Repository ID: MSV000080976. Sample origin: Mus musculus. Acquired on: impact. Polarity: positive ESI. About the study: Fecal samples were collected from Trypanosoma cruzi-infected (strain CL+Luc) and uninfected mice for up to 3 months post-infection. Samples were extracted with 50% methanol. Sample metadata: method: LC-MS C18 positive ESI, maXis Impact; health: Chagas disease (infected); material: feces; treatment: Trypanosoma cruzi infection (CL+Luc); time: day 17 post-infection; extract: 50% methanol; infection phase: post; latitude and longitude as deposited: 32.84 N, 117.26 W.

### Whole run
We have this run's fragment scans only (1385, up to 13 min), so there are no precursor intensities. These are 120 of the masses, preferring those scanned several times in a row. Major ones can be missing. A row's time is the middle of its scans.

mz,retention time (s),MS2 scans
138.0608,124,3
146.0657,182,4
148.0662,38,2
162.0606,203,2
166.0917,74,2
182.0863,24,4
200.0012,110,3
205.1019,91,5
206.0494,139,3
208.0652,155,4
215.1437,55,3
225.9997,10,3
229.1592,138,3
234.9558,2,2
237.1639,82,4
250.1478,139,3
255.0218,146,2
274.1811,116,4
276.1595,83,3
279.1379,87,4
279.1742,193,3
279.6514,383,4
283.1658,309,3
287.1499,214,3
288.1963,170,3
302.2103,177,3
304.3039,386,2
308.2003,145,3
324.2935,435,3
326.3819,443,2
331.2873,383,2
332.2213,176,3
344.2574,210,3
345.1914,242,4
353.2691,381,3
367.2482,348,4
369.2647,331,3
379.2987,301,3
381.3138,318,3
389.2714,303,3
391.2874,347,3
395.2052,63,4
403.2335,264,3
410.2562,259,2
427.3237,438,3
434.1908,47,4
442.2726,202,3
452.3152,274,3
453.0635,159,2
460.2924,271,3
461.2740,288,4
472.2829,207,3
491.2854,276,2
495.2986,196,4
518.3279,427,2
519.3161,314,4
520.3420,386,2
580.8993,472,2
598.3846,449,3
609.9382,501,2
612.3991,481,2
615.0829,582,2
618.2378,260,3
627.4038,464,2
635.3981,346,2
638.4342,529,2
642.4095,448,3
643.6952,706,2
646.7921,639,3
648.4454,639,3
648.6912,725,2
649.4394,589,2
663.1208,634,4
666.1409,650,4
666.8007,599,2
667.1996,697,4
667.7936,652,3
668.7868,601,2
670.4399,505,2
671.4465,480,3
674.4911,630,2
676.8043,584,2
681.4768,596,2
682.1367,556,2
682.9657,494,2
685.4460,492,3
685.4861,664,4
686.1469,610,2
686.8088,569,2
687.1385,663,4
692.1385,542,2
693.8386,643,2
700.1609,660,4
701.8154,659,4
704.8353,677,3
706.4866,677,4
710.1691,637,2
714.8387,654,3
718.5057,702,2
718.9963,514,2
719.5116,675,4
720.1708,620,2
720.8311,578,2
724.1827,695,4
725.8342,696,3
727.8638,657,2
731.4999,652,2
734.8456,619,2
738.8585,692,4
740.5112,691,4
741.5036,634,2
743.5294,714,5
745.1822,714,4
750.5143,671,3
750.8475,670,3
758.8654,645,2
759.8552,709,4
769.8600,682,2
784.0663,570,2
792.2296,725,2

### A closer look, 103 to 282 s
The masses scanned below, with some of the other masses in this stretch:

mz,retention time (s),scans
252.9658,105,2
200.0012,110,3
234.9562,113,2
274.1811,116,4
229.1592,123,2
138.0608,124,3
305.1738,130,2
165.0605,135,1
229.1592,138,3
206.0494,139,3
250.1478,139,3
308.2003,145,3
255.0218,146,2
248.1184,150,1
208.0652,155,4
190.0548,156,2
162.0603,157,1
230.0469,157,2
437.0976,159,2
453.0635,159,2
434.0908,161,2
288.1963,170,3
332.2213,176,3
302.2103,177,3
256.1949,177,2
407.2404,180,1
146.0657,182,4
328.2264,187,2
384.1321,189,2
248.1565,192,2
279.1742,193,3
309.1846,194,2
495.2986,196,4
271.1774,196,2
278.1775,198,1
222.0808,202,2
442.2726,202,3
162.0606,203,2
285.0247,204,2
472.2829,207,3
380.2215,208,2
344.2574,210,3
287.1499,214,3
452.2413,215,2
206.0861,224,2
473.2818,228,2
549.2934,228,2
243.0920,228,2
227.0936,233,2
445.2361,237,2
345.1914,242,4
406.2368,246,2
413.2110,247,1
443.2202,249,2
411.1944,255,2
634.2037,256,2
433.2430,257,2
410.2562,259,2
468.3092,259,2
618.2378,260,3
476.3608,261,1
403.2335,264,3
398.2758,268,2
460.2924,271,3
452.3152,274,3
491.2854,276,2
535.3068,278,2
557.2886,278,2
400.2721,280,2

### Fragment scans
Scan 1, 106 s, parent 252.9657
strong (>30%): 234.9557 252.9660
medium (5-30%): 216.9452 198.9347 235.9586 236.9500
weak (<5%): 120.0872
Likely inorganic or metal-containing ion. (p = 0.80)

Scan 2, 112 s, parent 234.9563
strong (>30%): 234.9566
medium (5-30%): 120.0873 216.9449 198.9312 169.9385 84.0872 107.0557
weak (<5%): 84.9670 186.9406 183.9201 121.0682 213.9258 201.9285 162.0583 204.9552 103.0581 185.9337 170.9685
Likely inorganic or metal-containing ion. (p = 0.80)

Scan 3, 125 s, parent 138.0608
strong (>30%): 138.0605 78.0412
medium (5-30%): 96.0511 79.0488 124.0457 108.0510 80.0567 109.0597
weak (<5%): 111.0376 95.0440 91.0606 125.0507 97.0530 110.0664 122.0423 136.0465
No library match. No formula scored well. Neutral losses: CH2O to 108.0510, C2H2O to 96.0511.

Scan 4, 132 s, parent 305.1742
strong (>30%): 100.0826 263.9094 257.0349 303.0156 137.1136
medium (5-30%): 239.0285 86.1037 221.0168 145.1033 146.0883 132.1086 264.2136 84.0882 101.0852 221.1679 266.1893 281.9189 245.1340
Ion formula probably C13H25N2O6+. This scan alone may not settle the call. Much of the strong signal is not assigned to this ion.

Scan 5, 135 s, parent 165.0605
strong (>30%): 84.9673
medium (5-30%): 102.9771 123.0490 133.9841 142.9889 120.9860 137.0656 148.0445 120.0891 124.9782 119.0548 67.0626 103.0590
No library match. No formula scored well. Neutral losses: CO to 137.0656, C2H2O to 123.0490.

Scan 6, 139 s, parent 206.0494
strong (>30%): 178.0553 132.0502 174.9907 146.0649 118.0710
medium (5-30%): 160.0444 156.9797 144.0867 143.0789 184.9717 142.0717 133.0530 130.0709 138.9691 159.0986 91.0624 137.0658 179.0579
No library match. No formula scored well. Neutral losses: CO to 178.0553, CH2O2 to 160.0444, C2H2O3 to 132.0502.

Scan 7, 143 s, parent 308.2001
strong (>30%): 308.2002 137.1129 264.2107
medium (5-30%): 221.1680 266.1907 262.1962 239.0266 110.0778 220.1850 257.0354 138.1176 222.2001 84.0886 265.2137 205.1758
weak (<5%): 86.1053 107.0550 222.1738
Ion formula probably C16H26N3O3+. This scan alone may not settle the call.

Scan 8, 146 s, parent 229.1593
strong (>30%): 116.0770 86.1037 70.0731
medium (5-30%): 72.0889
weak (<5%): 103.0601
Ion formula probably C16H21O+. Possibly formed in the source. Much of the strong signal is not assigned to this ion.

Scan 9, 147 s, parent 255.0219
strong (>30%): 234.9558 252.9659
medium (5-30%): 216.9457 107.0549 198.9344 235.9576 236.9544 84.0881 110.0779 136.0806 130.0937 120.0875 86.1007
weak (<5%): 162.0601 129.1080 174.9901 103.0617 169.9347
Likely inorganic or metal-containing ion. (p = 0.80)

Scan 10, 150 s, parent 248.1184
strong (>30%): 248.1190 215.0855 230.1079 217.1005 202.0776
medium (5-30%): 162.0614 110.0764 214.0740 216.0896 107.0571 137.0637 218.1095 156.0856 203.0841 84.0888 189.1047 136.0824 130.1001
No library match. No formula scored well. Neutral losses: H2O to 230.1079, CH2O to 218.1095, C2H6O to 202.0776.

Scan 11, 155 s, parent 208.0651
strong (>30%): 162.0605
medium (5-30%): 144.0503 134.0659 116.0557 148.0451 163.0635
Ion C7H14NO4S+, likely [M+H]+ of C7H13NO4S; structure open. This scan alone may not settle the call. (p = 0.89).
Peak assignments:
  162.0605 C6H12NO2S+ (loss of CH2O2)
  148.0451 C5H10NO2S+ (loss of C2H4O2)

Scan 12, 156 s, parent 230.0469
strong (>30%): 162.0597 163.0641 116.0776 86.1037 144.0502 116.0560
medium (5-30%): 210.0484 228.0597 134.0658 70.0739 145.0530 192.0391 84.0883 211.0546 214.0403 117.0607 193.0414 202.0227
Elutes with scan 11, and together they fit one molecule, C7H13NO4S, as [M+H]+ there and [M+Na]+ here. So this ion is probably C7H13NNaO4S+.

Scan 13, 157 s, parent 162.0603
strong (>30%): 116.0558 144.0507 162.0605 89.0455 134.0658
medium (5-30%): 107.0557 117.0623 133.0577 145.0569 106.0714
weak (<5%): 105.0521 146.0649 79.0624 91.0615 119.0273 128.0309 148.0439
Ion formula probably C6H12NO2S+. This scan alone may not settle the call.

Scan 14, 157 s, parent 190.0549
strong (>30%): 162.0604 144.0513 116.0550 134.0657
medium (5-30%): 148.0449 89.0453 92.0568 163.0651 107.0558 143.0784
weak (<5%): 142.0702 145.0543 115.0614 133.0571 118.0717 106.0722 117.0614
Comes out with scan 11, and the two masses fit one molecule, C7H13NO4S, as [M+H]+ there and [M+H-H2O]+ here. Going by this scan only: Likely metal adduct ion. (p = 0.68)

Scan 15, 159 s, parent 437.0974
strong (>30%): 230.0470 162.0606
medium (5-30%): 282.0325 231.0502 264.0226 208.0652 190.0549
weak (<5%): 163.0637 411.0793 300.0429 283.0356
Ion formula probably C20H18N2NaO8+. (p = 0.87).
Peak assignments:
  230.0470 C12H8NO4+

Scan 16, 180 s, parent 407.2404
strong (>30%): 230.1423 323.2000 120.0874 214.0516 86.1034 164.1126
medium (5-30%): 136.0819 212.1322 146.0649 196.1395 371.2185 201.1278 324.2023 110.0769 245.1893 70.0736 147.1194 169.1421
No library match. No formula scored well. Neutral losses: 2 H2O to 371.2185, C6H10O5 to 245.1893.

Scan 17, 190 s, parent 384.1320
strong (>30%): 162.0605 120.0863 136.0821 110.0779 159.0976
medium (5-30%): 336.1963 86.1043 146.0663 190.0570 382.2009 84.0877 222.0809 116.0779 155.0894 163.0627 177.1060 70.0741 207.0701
Ion formula probably C17H22NO9+. This scan alone may not settle the call.

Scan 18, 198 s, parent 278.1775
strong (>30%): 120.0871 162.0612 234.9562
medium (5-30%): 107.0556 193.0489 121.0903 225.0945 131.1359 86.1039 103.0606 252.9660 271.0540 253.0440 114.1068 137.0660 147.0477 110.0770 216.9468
Ion formula probably C16H24NO3+. Much of the strong signal is not assigned to this ion.

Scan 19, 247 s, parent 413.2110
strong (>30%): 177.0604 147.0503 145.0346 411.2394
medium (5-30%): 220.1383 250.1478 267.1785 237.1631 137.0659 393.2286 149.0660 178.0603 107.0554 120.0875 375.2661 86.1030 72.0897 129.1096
Ion C23H29N2O5+, likely [M+H]+ of C23H28N2O5; structure open. Much of the strong signal is not assigned to this ion.

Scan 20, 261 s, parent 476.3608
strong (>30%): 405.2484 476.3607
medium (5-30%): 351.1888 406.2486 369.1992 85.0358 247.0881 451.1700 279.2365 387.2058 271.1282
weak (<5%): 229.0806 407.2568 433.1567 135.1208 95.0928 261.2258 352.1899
Ion formula probably C25H50NO7+. Much of the strong signal is not assigned to this ion.

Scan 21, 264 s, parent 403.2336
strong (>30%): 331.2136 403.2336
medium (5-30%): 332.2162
Ion C18H36NaO8+, likely [M+Na]+ of C18H36O8; structure open. (p = 0.85)

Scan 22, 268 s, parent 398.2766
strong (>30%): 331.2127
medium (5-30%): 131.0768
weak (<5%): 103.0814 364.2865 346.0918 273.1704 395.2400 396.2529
Elutes with scan 21, and the two masses fit one molecule, C18H36O8, as [M+Na]+ there and [M+NH4]+ here. So this ion is probably C18H40NO8+.
Peak assignments:
  331.2127 C17H31O6+

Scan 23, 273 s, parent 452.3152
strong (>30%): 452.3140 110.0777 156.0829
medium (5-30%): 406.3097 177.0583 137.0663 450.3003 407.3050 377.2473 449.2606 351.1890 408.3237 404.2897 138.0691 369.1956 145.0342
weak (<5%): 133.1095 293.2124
Ion formula C24H42N3O5+; adduct and structure open. This scan alone may not settle the call.

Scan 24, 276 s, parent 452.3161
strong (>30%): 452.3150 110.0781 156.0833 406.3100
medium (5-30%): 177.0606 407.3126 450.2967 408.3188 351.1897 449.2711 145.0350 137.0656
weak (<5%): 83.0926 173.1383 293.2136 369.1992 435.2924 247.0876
Ion formula C24H42N3O5+; adduct and structure open. This scan alone may not settle the call.

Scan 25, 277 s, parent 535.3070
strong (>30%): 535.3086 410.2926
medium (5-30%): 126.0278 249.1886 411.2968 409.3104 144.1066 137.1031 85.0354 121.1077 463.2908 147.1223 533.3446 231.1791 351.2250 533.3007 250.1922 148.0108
Ion formula probably C25H47N2O8S+. (p = 0.64).
Peak assignments:
  535.3086 precursor
  463.2908 C22H43N2O6S+ (loss of C3H4O2)
  231.1791 C13H27OS+
  147.1223 C8H19S+
Possible structures for C25H46N2O8S [M+H]+ (probability):
  0.22 C[N+](C)(C)CC(CC(=O)[O-])OC(=O)CCCCCCCC=CCCCCCC(=O)NCCS(=O)(=O)O (in silico)
  0.78 not listed

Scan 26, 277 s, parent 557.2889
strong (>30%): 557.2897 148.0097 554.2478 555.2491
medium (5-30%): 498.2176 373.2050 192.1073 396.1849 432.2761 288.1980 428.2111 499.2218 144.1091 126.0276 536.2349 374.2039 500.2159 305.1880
Ion formula probably C25H46N2NaO8S+. This ion alone may not settle the call. (p = 0.57).
Peak assignments:
  557.2897 precursor
  498.2176 C22H37NNaO8S+ (loss of C3H9N)
  396.1849 C18H31NNaO5S+
  374.2039 C18H32NO5S+
  288.1980 C18H26NO2+
  192.1073 C8H18NO2S+

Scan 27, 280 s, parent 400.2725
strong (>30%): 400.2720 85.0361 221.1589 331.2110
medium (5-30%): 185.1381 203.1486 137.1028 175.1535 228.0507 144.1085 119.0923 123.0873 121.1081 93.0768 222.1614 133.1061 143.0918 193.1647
Ion formula C21H38NO6+; adduct and structure open.

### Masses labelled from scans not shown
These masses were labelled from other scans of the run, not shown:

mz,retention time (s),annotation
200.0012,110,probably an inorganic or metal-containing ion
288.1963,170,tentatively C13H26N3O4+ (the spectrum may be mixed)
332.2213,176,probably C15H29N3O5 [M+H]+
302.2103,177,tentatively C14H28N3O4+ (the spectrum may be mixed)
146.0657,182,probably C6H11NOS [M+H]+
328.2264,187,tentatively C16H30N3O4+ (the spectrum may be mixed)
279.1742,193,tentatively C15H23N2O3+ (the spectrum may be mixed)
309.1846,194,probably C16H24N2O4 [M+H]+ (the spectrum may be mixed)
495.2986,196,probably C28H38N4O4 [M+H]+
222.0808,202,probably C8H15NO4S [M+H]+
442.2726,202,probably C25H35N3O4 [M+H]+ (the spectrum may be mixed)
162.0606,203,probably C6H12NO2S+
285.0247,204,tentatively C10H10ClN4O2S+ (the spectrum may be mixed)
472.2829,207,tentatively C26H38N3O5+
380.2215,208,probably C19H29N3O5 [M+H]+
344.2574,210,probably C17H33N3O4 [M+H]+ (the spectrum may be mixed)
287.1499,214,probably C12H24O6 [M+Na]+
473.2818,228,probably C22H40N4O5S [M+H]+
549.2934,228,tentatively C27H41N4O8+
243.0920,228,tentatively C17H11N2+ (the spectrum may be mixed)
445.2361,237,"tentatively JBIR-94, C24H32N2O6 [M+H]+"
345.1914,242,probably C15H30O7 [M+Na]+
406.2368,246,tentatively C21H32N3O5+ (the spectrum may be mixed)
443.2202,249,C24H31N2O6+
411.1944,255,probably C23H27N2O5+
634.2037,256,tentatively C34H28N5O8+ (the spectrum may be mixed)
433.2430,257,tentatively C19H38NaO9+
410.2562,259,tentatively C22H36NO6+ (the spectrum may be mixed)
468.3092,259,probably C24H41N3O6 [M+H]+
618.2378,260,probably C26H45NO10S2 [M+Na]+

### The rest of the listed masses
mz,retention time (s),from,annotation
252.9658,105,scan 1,probably an inorganic or metal-containing ion
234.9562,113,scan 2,probably an inorganic or metal-containing ion
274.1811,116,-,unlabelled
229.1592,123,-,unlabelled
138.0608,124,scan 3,unlabelled
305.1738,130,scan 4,tentatively C13H25N2O6+ (the spectrum may be mixed)
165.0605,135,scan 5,unlabelled
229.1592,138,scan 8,tentatively C16H21O+ (the spectrum may be mixed)
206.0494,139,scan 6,unlabelled
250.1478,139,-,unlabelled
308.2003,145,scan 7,tentatively C16H26N3O3+
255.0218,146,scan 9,probably an inorganic or metal-containing ion
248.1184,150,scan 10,unlabelled
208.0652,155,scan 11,probably C7H13NO4S [M+H]+
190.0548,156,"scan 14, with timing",probably [M+H-H2O]+ of the molecule that gives 208.0652 (C7H13NO4S)
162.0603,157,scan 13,tentatively C6H12NO2S+
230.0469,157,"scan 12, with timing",probably [M+Na]+ of the molecule that gives 208.0652 (C7H13NO4S)
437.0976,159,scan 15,tentatively C20H18N2NaO8+
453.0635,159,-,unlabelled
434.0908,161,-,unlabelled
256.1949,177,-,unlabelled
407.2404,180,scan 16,unlabelled
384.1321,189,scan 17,tentatively C17H22NO9+
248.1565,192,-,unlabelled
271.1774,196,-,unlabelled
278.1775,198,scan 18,tentatively C16H24NO3+ (the spectrum may be mixed)
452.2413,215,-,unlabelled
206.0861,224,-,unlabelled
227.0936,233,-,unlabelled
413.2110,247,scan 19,probably C23H28N2O5 [M+H]+ (the spectrum may be mixed)
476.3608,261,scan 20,tentatively C25H50NO7+ (the spectrum may be mixed)
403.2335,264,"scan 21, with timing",probably [M+Na]+ of the molecule that gives 398.2758 (C18H36O8)
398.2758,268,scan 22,probably C18H36O8 [M+NH4]+
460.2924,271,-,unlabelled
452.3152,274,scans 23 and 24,probably C24H42N3O5+
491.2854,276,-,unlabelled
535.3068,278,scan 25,tentatively C25H47N2O8S+
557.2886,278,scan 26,tentatively C25H46N2NaO8S+
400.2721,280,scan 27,probably C21H38NO6+

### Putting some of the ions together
- At 155 s, 3 masses probably come from one molecule, C7H13NO4S: 208.0652 [M+H]+, 230.0469 [M+Na]+ and 190.0548 [M+H-H2O]+.
- At 268 s, 2 masses probably come from one molecule, C18H36O8: 398.2758 [M+NH4]+ and 403.2335 [M+Na]+.